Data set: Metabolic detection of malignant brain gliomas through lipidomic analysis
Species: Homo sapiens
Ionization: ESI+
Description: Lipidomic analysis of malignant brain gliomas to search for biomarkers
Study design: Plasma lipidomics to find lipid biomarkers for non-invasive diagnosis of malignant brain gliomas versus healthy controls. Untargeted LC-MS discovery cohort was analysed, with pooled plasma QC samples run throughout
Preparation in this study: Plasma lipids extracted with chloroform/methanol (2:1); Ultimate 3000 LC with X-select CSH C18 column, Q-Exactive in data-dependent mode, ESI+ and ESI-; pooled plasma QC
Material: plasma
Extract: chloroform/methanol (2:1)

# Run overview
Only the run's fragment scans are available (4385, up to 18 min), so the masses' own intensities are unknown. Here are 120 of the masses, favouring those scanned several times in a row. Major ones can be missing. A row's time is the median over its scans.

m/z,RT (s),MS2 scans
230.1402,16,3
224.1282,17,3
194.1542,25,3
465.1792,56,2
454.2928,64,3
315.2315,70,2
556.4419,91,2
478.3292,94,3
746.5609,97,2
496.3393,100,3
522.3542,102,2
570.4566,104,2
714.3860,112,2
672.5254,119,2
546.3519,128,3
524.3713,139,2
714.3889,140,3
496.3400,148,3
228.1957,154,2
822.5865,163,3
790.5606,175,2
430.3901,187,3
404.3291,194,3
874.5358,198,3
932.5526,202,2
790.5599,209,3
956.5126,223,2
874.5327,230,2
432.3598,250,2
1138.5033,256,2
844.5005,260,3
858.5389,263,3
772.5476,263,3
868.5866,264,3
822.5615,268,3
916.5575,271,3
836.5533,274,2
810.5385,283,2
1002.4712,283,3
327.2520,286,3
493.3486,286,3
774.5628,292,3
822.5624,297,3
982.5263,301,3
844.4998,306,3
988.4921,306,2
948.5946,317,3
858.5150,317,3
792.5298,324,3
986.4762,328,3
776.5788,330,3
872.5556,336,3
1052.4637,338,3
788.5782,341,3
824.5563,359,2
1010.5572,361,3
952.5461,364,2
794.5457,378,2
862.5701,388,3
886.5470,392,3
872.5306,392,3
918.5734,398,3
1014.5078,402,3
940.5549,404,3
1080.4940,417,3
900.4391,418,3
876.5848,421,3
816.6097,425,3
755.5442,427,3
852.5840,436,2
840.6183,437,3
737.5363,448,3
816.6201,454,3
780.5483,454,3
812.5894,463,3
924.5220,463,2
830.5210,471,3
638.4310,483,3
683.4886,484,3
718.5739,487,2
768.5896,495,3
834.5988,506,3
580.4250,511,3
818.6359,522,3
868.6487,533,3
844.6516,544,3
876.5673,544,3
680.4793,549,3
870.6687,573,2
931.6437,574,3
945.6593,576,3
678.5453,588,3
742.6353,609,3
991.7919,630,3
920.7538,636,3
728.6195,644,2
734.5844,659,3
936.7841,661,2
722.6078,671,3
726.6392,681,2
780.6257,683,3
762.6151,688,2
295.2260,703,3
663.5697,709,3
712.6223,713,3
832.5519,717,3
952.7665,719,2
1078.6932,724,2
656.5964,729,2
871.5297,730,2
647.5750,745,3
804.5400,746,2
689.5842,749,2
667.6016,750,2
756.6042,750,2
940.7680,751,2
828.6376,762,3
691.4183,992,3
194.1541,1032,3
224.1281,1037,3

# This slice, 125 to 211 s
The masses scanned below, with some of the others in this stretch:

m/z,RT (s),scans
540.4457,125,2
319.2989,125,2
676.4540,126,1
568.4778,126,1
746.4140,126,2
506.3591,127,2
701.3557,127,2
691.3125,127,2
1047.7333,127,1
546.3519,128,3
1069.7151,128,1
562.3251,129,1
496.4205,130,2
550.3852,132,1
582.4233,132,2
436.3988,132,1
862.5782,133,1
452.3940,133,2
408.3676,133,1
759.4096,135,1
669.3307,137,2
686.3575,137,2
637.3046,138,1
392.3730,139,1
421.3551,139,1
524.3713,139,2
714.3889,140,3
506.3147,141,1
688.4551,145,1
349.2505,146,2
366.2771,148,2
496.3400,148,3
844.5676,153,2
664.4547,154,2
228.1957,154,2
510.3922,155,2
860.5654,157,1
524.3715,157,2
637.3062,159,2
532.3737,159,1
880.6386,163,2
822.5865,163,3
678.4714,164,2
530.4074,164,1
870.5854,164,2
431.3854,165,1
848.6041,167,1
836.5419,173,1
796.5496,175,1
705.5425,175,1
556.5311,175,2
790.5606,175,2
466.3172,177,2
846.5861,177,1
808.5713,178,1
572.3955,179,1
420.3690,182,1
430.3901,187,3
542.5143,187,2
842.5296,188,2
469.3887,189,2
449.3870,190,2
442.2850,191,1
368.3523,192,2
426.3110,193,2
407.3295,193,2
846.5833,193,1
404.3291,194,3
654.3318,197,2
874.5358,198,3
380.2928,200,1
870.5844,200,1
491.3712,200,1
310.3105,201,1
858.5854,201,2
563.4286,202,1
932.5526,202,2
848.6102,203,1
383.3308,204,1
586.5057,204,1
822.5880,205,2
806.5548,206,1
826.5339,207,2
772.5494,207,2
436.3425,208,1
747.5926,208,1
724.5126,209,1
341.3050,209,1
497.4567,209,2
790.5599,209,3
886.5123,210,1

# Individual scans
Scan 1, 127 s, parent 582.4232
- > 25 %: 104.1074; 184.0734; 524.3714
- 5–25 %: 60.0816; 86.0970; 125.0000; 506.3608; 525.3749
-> Fragments with one fitting formula: 104.1074 C5H14NO+, 86.0970 C5H12N+, 60.0816 C3H10N+. Commonly read as 104.1074 (choline), though other structures fit.

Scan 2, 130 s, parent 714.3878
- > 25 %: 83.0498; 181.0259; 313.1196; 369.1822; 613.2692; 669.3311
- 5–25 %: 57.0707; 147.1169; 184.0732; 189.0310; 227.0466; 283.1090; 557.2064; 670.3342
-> Precursor loses C2H7N to 669.3311. Fragments with one fitting formula: 147.1169 C11H15+, 57.0707 C4H9+.

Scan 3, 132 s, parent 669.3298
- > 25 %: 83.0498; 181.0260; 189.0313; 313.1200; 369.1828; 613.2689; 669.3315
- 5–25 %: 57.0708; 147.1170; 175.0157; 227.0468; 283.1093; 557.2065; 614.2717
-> Likely formula C34H54O9P2 ([M+H]+, ion C34H55O9P2+).
Chance of each structure for C34H54O9P2 [M+H]+:
- COP(=O)(OCC1(CO)COP(=O)(Oc2ccc(C(C)(C)C)cc2C(C)(C)C)OC1)Oc1ccc(C(C)(C)C)cc1C(C)(C)C (in silico): 19%
- other: 81%
Fragment ions:
- 669.3315 C34H55O9P2+ (precursor)
- 613.2689 C30H47O9P2+ (C4H8 lost)
- 557.2065 C26H39O9P2+ (C8H16 lost)
- 369.1828 C19H30O5P+
- 313.1200 C15H22O5P+
- 283.1093 C14H20O4P+
- 227.0468 C10H12O4P+
- 189.0313 C7H10O4P+
- 181.0260 C5H10O5P+
- 175.0157 C6H8O4P+
- 147.1170 C11H15+
- 83.0498 C5H7O+
- 57.0708 C4H9+

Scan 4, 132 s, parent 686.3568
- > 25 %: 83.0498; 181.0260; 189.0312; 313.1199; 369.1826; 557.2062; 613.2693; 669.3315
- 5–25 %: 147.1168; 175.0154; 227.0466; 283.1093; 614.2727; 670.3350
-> Elutes with scan 3, and together they fit one molecule, C34H54O9P2, as [M+H]+ there and [M+NH4]+ here. So this ion is probably C34H58NO9P2+.
Fragment ions:
- 669.3315 C34H55O9P2+ (NH3 lost)
- 613.2693 C30H47O9P2+ (C4H11N lost)
- 557.2062 C26H39O9P2+ (C8H19N lost)
- 369.1826 C19H30O5P+
- 313.1199 C15H22O5P+
- 283.1093 C14H20O4P+
- 227.0466 C10H12O4P+
- 189.0312 C7H10O4P+
- 181.0260 C5H10O5P+
- 175.0154 C6H8O4P+
- 147.1168 C11H15+
- 83.0498 C5H7O+

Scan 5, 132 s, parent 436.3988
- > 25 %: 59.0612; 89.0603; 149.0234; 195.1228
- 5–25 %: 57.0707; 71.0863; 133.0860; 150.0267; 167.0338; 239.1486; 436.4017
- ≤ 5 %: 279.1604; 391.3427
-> Ion formula probably C24H54NO5+.

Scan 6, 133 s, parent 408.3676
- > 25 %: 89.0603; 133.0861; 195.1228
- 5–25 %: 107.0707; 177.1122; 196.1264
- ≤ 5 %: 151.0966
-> [M+NH4]+ of C22H46O5; a weak lead is 2-[2-[2-(2-tetradecoxyethoxy)ethoxy]ethoxy]ethanol, CCCCCCCCCCCCCCOCCOCCOCCOCCO or something close to it. Likely class: Organooxygen compounds.
Fragment ions:
- 195.1228 C8H19O5+
- 151.0966 C6H15O4+
- 107.0707 C4H11O3+

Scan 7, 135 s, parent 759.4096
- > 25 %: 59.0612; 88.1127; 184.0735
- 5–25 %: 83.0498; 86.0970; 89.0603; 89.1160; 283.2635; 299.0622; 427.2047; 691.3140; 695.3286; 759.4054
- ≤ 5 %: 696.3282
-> Fragments with one fitting formula: 89.0603 C4H9O2+, 88.1127 C5H14N+, 86.0970 C5H12N+, 59.0612 C2H7N2+.

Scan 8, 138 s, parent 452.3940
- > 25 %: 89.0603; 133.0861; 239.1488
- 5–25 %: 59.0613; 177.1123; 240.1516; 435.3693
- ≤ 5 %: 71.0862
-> [M+NH4]+ of C24H50O6; probably CCCCCCCCCCCCCCOCCOCCOCCOCCOCCO or a near isomer. Likely class: Organooxygen compounds.
Fragment ions:
- 435.3693 C24H51O6+ (NH3 lost)
- 239.1488 C10H23O6+
- 71.0862 C5H11+

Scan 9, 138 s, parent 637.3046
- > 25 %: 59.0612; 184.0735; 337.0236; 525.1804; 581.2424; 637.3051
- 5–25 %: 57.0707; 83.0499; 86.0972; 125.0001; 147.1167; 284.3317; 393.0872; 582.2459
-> Precursor loses C4H8 to 581.2424. Fragments with one fitting formula: 86.0972 C5H12N+, 59.0612 C2H7N2+, 57.0707 C4H9+.

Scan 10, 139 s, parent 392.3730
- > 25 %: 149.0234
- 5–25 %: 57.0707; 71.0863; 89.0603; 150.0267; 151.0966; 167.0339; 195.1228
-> Ion formula probably C22H50NO4+.

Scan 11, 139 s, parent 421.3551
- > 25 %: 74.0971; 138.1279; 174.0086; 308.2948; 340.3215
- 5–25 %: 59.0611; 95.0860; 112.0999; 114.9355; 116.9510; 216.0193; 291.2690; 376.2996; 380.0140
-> Precursor loses C2H7N to 376.2996. Fragments with one fitting formula: 138.1279 C9H16N+, 95.0860 C7H11+, 74.0971 C4H12N+, 59.0611 C2H7N2+.

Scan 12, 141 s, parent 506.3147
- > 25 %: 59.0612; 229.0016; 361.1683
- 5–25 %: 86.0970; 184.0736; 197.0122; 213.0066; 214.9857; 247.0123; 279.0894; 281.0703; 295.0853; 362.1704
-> Fragments with one fitting formula: 86.0970 C5H12N+, 59.0612 C2H7N2+.

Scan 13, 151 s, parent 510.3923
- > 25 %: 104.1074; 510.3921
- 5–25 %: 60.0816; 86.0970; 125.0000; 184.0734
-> Lipid LPC O-18:0 (C26H56NO6P, [M+H]+), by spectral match.
Fragment ions:
- 510.3921 C26H57NO6P+ (precursor)
- 125.0000 C2H6O4P+
- 104.1074 C5H14NO+
- 86.0970 C5H12N+
- 60.0816 C3H10N+

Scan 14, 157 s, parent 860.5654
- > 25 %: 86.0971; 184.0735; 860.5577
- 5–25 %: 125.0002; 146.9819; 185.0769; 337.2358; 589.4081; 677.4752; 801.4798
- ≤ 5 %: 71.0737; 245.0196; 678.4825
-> Ion formula probably C43H84NNaO12P+. Another ion of the same compound would help confirm this.
Fragment ions:
- 860.5577 C43H84NNaO12P+ (precursor)
- 337.2358 C18H34NaO4+
- 245.0196 C7H11NaO6P+
- 146.9819 C2H5NaO4P+
- 86.0971 C5H12N+

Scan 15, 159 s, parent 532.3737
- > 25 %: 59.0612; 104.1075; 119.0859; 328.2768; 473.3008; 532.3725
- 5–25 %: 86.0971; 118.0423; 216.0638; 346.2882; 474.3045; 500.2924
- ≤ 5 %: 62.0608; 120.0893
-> Comes out with scan 13, and together they fit one molecule, C26H56NO6P, as [M+H]+ there and [M+Na]+ here. So this ion is probably C26H56NNaO6P+.
Fragment ions:
- 532.3725 C26H56NNaO6P+ (precursor)
- 473.3008 C23H47NaO6P+ (C3H9N lost)
- 119.0859 C9H11+
- 104.1075 C5H14NO+
- 86.0971 C5H12N+
- 62.0608 C2H8NO+

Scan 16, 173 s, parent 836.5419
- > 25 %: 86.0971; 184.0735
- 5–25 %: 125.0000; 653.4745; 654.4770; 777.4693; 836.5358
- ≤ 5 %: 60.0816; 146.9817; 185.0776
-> Ion formula probably C44H80NNaO10P+. Likely class: Glycerophospholipids. This scan alone may not settle the call.
Fragment ions:
- 836.5358 C44H80NNaO10P+ (precursor)
- 777.4693 C41H71NaO10P+ (C3H9N lost)
- 146.9817 C2H5NaO4P+
- 86.0971 C5H12N+
- 60.0816 C3H10N+

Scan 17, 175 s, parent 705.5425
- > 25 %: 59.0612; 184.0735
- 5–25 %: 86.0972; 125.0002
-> Fragments with one fitting formula: 86.0972 C5H12N+, 59.0612 C2H7N2+.

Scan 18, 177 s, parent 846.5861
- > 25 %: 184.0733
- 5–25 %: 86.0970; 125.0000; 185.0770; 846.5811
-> [M+H]+ of C45H84NO11P; a weak lead is CCCCCCCCCCCCCCCCC(=O)OC(COC(=O)CCCCCCC1C(O)CC(=O)C1C=CC(O)CCCCC)COP(=O)([O-])OCC[N+](C)(C)C or something close to it. Likely class: Glycerophospholipids.
Fragment ions:
- 846.5811 C45H85NO11P+ (precursor)
- 125.0000 C2H6O4P+
- 86.0970 C5H12N+

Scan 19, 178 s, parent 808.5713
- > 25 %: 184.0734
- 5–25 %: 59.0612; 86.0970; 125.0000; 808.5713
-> Likely formula C42H82NO11P ([M+H]+, ion C42H83NO11P+). Likely class: Glycerophospholipids.
Fragment ions:
- 808.5713 C42H83NO11P+ (precursor)
- 125.0000 C2H6O4P+
- 86.0970 C5H12N+

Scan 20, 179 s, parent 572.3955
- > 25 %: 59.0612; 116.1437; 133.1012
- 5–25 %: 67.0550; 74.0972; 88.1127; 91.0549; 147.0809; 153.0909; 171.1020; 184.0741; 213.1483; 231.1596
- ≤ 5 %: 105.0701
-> Ion formula probably C34H54NO6+.
Fragment ions:
- 231.1596 C12H23O4+
- 213.1483 C12H21O3+
- 171.1020 C9H15O3+
- 153.0909 C9H13O2+
- 147.0809 C10H11O+
- 133.1012 C10H13+
- 105.0701 C8H9+
- 91.0549 C7H7+
- 67.0550 C5H7+

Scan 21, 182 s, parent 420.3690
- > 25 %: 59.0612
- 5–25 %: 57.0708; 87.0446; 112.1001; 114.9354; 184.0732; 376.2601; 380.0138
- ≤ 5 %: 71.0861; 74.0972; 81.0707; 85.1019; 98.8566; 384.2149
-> Fragments with one fitting formula: 87.0446 C4H7O2+, 59.0612 C2H7N2+, 57.0708 C4H9+.

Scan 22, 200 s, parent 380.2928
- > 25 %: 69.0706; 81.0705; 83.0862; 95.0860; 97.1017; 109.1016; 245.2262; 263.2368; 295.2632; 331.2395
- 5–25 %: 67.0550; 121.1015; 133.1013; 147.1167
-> Candidate ion formulas, none certain: C21H38N3O3+, score 0.52. Top candidate: [M+H]+ of C21H37N3O3. If C21H38N3O3+: fragment formulas: 331.2395 C20H31N2O2+, 295.2632 C19H35O2+, 263.2368 C18H31O+, 245.2262 C18H29+, 147.1167 C11H15+, 133.1013 C10H13+, 121.1015 C9H13+, 109.1016 C8H13+, 97.1017 C7H13+, 95.0860 C7H11+, 83.0862 C6H11+, 81.0705 C6H9+, 69.0706 C5H9+, 67.0550 C5H7+.

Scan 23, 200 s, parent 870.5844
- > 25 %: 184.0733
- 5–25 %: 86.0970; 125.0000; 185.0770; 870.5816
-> Ion formula probably C47H85NO11P+. Another ion of the same compound would help confirm this.
Fragment ions:
- 870.5816 C47H85NO11P+ (precursor)
- 125.0000 C2H6O4P+
- 86.0970 C5H12N+

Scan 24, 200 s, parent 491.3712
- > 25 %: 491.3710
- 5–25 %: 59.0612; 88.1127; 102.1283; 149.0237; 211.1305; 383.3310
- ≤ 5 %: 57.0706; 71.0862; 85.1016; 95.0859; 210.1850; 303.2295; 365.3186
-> Fragments with one fitting formula: 102.1283 C6H16N+, 95.0859 C7H11+, 88.1127 C5H14N+, 85.1016 C6H13+, 71.0862 C5H11+, 59.0612 C2H7N2+, 57.0706 C4H9+.

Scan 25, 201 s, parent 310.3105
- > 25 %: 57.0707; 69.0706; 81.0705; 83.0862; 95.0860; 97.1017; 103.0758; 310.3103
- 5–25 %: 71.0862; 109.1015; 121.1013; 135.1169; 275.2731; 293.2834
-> The ion is C20H40NO+. Likely class: Fatty Acyls.
Fragment ions:
- 310.3103 C20H40NO+ (precursor)
- 293.2834 C20H37O+ (NH3 lost)
- 275.2731 C20H35+ (H2O + NH3 lost)
- 135.1169 C10H15+
- 121.1013 C9H13+
- 109.1015 C8H13+
- 97.1017 C7H13+
- 95.0860 C7H11+
- 83.0862 C6H11+
- 81.0705 C6H9+
- 71.0862 C5H11+
- 69.0706 C5H9+
- 57.0707 C4H9+

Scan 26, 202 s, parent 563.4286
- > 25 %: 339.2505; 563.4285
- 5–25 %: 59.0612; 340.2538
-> Ion formula probably C32H60NaO6+.
Fragment ions:
- 563.4285 C32H60NaO6+ (precursor)
- 339.2505 C18H36NaO4+

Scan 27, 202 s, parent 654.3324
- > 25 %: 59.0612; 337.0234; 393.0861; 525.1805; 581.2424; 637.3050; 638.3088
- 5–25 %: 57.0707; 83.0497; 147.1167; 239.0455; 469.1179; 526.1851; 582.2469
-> [M+NH4]+ of C33H50O8P2; best candidate, uncertain: CC(C)(C)c1ccc(OP2(=O)OCC3(CO2)COP(=O)(Oc2ccc(C(C)(C)C)cc2C(C)(C)C)OC3)c(C(C)(C)C)c1.
Chance of each structure for C33H50O8P2 [M+NH4]+:
- CC(C)(C)c1ccc(OP2(=O)OCC3(CO2)COP(=O)(Oc2ccc(C(C)(C)C)cc2C(C)(C)C)OC3)c(C(C)(C)C)c1: 57%
- other: 43%
Fragment ions:
- 637.3050 C33H51O8P2+ (NH3 lost)
- 581.2424 C29H43O8P2+ (C4H11N lost)
- 525.1805 C25H35O8P2+ (C8H19N lost)
- 469.1179 C21H27O8P2+ (C12H27N lost)
- 393.0861 C15H23O8P2+
- 239.0455 C4H17O7P2+
- 147.1167 C11H15+
- 83.0497 C5H7O+
- 57.0707 C4H9+

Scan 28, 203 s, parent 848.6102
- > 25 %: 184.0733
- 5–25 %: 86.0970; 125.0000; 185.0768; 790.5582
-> The ion is C49H87NO8P+. Likely class: Glycerophospholipids. This scan alone may not settle the call.
Fragment ions:
- 125.0000 C2H6O4P+
- 86.0970 C5H12N+

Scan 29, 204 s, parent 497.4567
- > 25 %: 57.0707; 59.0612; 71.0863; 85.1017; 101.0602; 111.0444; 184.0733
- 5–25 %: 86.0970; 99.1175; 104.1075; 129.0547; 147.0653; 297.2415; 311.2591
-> The ion is C31H61O4+.
Fragment ions:
- 311.2591 C19H35O3+ (C12H26O lost)
- 297.2415 C18H33O3+
- 147.0653 C6H11O4+
- 129.0547 C6H9O3+
- 111.0444 C6H7O2+
- 101.0602 C5H9O2+
- 99.1175 C7H15+
- 85.1017 C6H13+
- 71.0863 C5H11+
- 57.0707 C4H9+

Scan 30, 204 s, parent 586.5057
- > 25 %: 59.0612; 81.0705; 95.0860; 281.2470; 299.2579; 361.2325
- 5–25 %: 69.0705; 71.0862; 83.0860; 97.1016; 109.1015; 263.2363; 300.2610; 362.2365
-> Fragments with one fitting formula: 109.1015 C8H13+, 97.1016 C7H13+, 95.0860 C7H11+, 83.0860 C6H11+, 81.0705 C6H9+, 71.0862 C5H11+, 69.0705 C5H9+, 59.0612 C2H7N2+.

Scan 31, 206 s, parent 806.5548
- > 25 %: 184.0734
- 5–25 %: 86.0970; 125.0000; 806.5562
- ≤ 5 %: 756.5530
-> Likely formula C42H80NO11P ([M+H]+, ion C42H81NO11P+). Likely class: Glycerophospholipids.
Fragment ions:
- 806.5562 C42H81NO11P+ (precursor)
- 125.0000 C2H6O4P+
- 86.0970 C5H12N+

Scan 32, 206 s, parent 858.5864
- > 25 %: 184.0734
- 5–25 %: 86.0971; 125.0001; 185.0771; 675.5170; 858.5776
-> Likely formula C46H84NO11P ([M+H]+, ion C46H85NO11P+).
Chance of each structure for C46H84NO11P [M+H]+:
- CCC=CCC(C=CC1C2CC(OO2)C1CC=CCCCC(=O)OC(COCCCCCCCCCCCCCCCCCC)COP(=O)([O-])OCC[N+](C)(C)C)OO: 5%
- CCCCCCCCCCCCCCCCCC(=O)OCC(COP(=O)([O-])OCC[N+](C)(C)C)OC(=O)CCCC=CCC1C(O)CC(=O)C1C=CC(O)CCCCC: 4%
- other: 91%
Fragment ions:
- 125.0001 C2H6O4P+
- 86.0971 C5H12N+

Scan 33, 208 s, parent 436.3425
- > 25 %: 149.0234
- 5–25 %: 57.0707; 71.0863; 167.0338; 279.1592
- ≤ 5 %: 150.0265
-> Likely formula C26H42O4 ([M+NH4]+, ion C26H46NO4+).
Chance of each structure for C26H42O4 [M+NH4]+:
- Dinonyl phthalate, CCCCCCCCCOC(=O)c1ccccc1C(=O)OCCCCCCCCC: 11%
- Octyl decyl phthalate, CCCCCCCCCCOC(=O)c1ccccc1C(=O)OCCCCCCCC: 5%
- 1-O-heptyl 2-O-undecyl benzene-1,2-dicarboxylate, CCCCCCCCCCCOC(=O)c1ccccc1C(=O)OCCCCCCC: 4%
- bis(2-ethylheptyl) benzene-1,2-dicarboxylate, CCCCCC(CC)COC(=O)c1ccccc1C(=O)OCC(CC)CCCCC: 3%
- other: 77%
Fragment ions:
- 279.1592 C16H23O4+ (C10H23N lost)
- 167.0338 C8H7O4+
- 149.0234 C8H5O3+
- 71.0863 C5H11+
- 57.0707 C4H9+

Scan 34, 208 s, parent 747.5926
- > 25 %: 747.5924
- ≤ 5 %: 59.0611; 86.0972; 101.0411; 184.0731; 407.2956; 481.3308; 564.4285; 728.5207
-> Fragments with one fitting formula: 86.0972 C5H12N+, 59.0611 C2H7N2+.

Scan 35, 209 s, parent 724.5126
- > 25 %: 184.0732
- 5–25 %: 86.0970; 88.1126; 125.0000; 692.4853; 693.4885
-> Fragments with one fitting formula: 88.1126 C5H14N+, 86.0970 C5H12N+.

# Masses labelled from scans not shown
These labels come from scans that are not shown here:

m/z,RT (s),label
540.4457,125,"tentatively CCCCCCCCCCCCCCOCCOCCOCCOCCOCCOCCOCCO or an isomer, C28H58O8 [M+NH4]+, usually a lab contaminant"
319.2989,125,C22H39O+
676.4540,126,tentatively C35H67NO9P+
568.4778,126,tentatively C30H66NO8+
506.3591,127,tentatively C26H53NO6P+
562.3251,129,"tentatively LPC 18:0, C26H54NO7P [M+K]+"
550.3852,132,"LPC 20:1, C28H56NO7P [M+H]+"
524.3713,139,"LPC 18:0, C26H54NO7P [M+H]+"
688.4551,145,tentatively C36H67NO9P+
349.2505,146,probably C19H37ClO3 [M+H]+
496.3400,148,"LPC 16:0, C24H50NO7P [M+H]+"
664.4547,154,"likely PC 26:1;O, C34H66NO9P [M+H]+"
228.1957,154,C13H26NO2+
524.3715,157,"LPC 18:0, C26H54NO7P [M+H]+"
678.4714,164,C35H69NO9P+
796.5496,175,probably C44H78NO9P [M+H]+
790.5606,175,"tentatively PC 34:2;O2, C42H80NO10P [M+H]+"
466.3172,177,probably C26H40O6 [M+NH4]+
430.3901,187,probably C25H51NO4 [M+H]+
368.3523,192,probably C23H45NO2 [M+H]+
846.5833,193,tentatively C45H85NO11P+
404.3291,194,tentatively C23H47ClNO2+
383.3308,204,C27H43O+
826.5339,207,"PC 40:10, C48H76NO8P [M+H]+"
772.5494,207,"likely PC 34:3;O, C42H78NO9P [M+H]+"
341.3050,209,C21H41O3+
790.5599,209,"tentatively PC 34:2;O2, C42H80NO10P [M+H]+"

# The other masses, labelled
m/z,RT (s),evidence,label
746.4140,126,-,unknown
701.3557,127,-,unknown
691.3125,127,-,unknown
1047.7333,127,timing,probably [2M+H]+ of the molecule that gives 562.3251 (tentatively LPC 18:0)
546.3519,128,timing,probably [M+Na]+ of the molecule that gives 562.3251 (tentatively LPC 18:0)
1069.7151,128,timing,probably [2M+Na]+ of the molecule that gives 562.3251 (tentatively LPC 18:0)
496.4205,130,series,"probably a PEG-type polymer or detergent, one of a series 44.026 Da apart in neutral mass"
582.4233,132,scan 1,unknown
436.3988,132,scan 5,tentatively C24H54NO5+
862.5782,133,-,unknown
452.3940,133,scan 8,"likely CCCCCCCCCCCCCCOCCOCCOCCOCCOCCO or an isomer, C24H50O6 [M+NH4]+, usually a lab contaminant"
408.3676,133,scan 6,"tentatively 2-[2-[2-(2-tetradecoxyethoxy)ethoxy]ethoxy]ethanol or an isomer, C22H46O5 [M+NH4]+, usually a lab contaminant"
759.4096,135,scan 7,unknown
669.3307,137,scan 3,probably C34H54O9P2 [M+H]+
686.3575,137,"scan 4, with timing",probably [M+NH4]+ of the molecule that gives 669.3307 (C34H54O9P2)
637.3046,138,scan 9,unknown
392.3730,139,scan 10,tentatively C22H50NO4+
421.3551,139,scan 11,unknown
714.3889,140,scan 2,unknown
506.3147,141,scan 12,unknown
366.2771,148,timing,probably [M+NH4]+ of the molecule that gives 349.2505 (C19H37ClO3)
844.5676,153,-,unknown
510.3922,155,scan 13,"putatively LPC O-18:0, C26H56NO6P [M+H]+"
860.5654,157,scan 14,tentatively C43H84NNaO12P+
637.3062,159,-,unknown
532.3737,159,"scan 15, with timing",probably [M+Na]+ of the molecule that gives 510.3922 (putatively LPC O-18:0)
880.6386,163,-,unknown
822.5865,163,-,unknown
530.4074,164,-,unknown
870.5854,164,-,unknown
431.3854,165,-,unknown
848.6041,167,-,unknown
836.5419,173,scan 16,tentatively C44H80NNaO10P+
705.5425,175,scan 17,unknown
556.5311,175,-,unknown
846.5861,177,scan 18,"tentatively CCCCCCCCCCCCCCCCC(=O)OC(COC(=O)CCCCCCC1C(O)CC(=O)C1C=CC(O)CCCCC)COP(=O)([O-])OCC[N+](C)(C)C or an isomer, C45H84NO11P [M+H]+"
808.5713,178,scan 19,probably C42H82NO11P [M+H]+
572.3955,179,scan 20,tentatively C34H54NO6+
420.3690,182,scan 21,unknown
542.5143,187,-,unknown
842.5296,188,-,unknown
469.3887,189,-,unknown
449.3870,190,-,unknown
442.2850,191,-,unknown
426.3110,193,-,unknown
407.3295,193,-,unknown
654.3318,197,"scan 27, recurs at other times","tentatively CC(C)(C)c1ccc(OP2(=O)OCC3(CO2)COP(=O)(Oc2ccc(C(C)(C)C)cc2C(C)(C)C)OC3)c(C(C)(C)C)c1, C33H50O8P2 [M+NH4]+, usually a lab contaminant (perhaps background, or a peak's tail)"
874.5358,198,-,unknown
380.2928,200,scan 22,unknown
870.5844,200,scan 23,tentatively C47H85NO11P+
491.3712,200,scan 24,unknown
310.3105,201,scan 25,C20H40NO+
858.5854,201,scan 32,probably C46H84NO11P [M+H]+
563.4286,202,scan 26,tentatively C32H60NaO6+
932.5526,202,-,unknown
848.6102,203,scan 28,probably C49H87NO8P+
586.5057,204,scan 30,unknown
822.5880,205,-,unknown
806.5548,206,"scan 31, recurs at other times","probably C42H80NO11P [M+H]+ (perhaps background, or a peak's tail)"
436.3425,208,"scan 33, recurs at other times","probably C26H42O4 [M+NH4]+ (perhaps background, or a peak's tail)"
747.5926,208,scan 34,unknown
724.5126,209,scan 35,unknown
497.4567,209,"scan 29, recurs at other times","C31H61O4+ (perhaps background, or a peak's tail)"
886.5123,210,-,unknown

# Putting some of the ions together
- At 129 s, 4 masses probably come from one molecule, tentatively LPC 18:0 (C26H54NO7P): 562.3251 [M+K]+, 546.3519 [M+Na]+, 1047.7333 [2M+H]+ and 1069.7151 [2M+Na]+.
- At 137 s, 2 masses probably come from one molecule, C34H54O9P2: 669.3307 [M+H]+ and 686.3575 [M+NH4]+.
- At 146 s, 2 masses probably come from one molecule, C19H37ClO3: 349.2505 [M+H]+ and 366.2771 [M+NH4]+.
- At 155 s, 2 masses probably come from one molecule, putatively LPC O-18:0 (C26H56NO6P): 510.3922 [M+H]+ and 532.3737 [M+Na]+.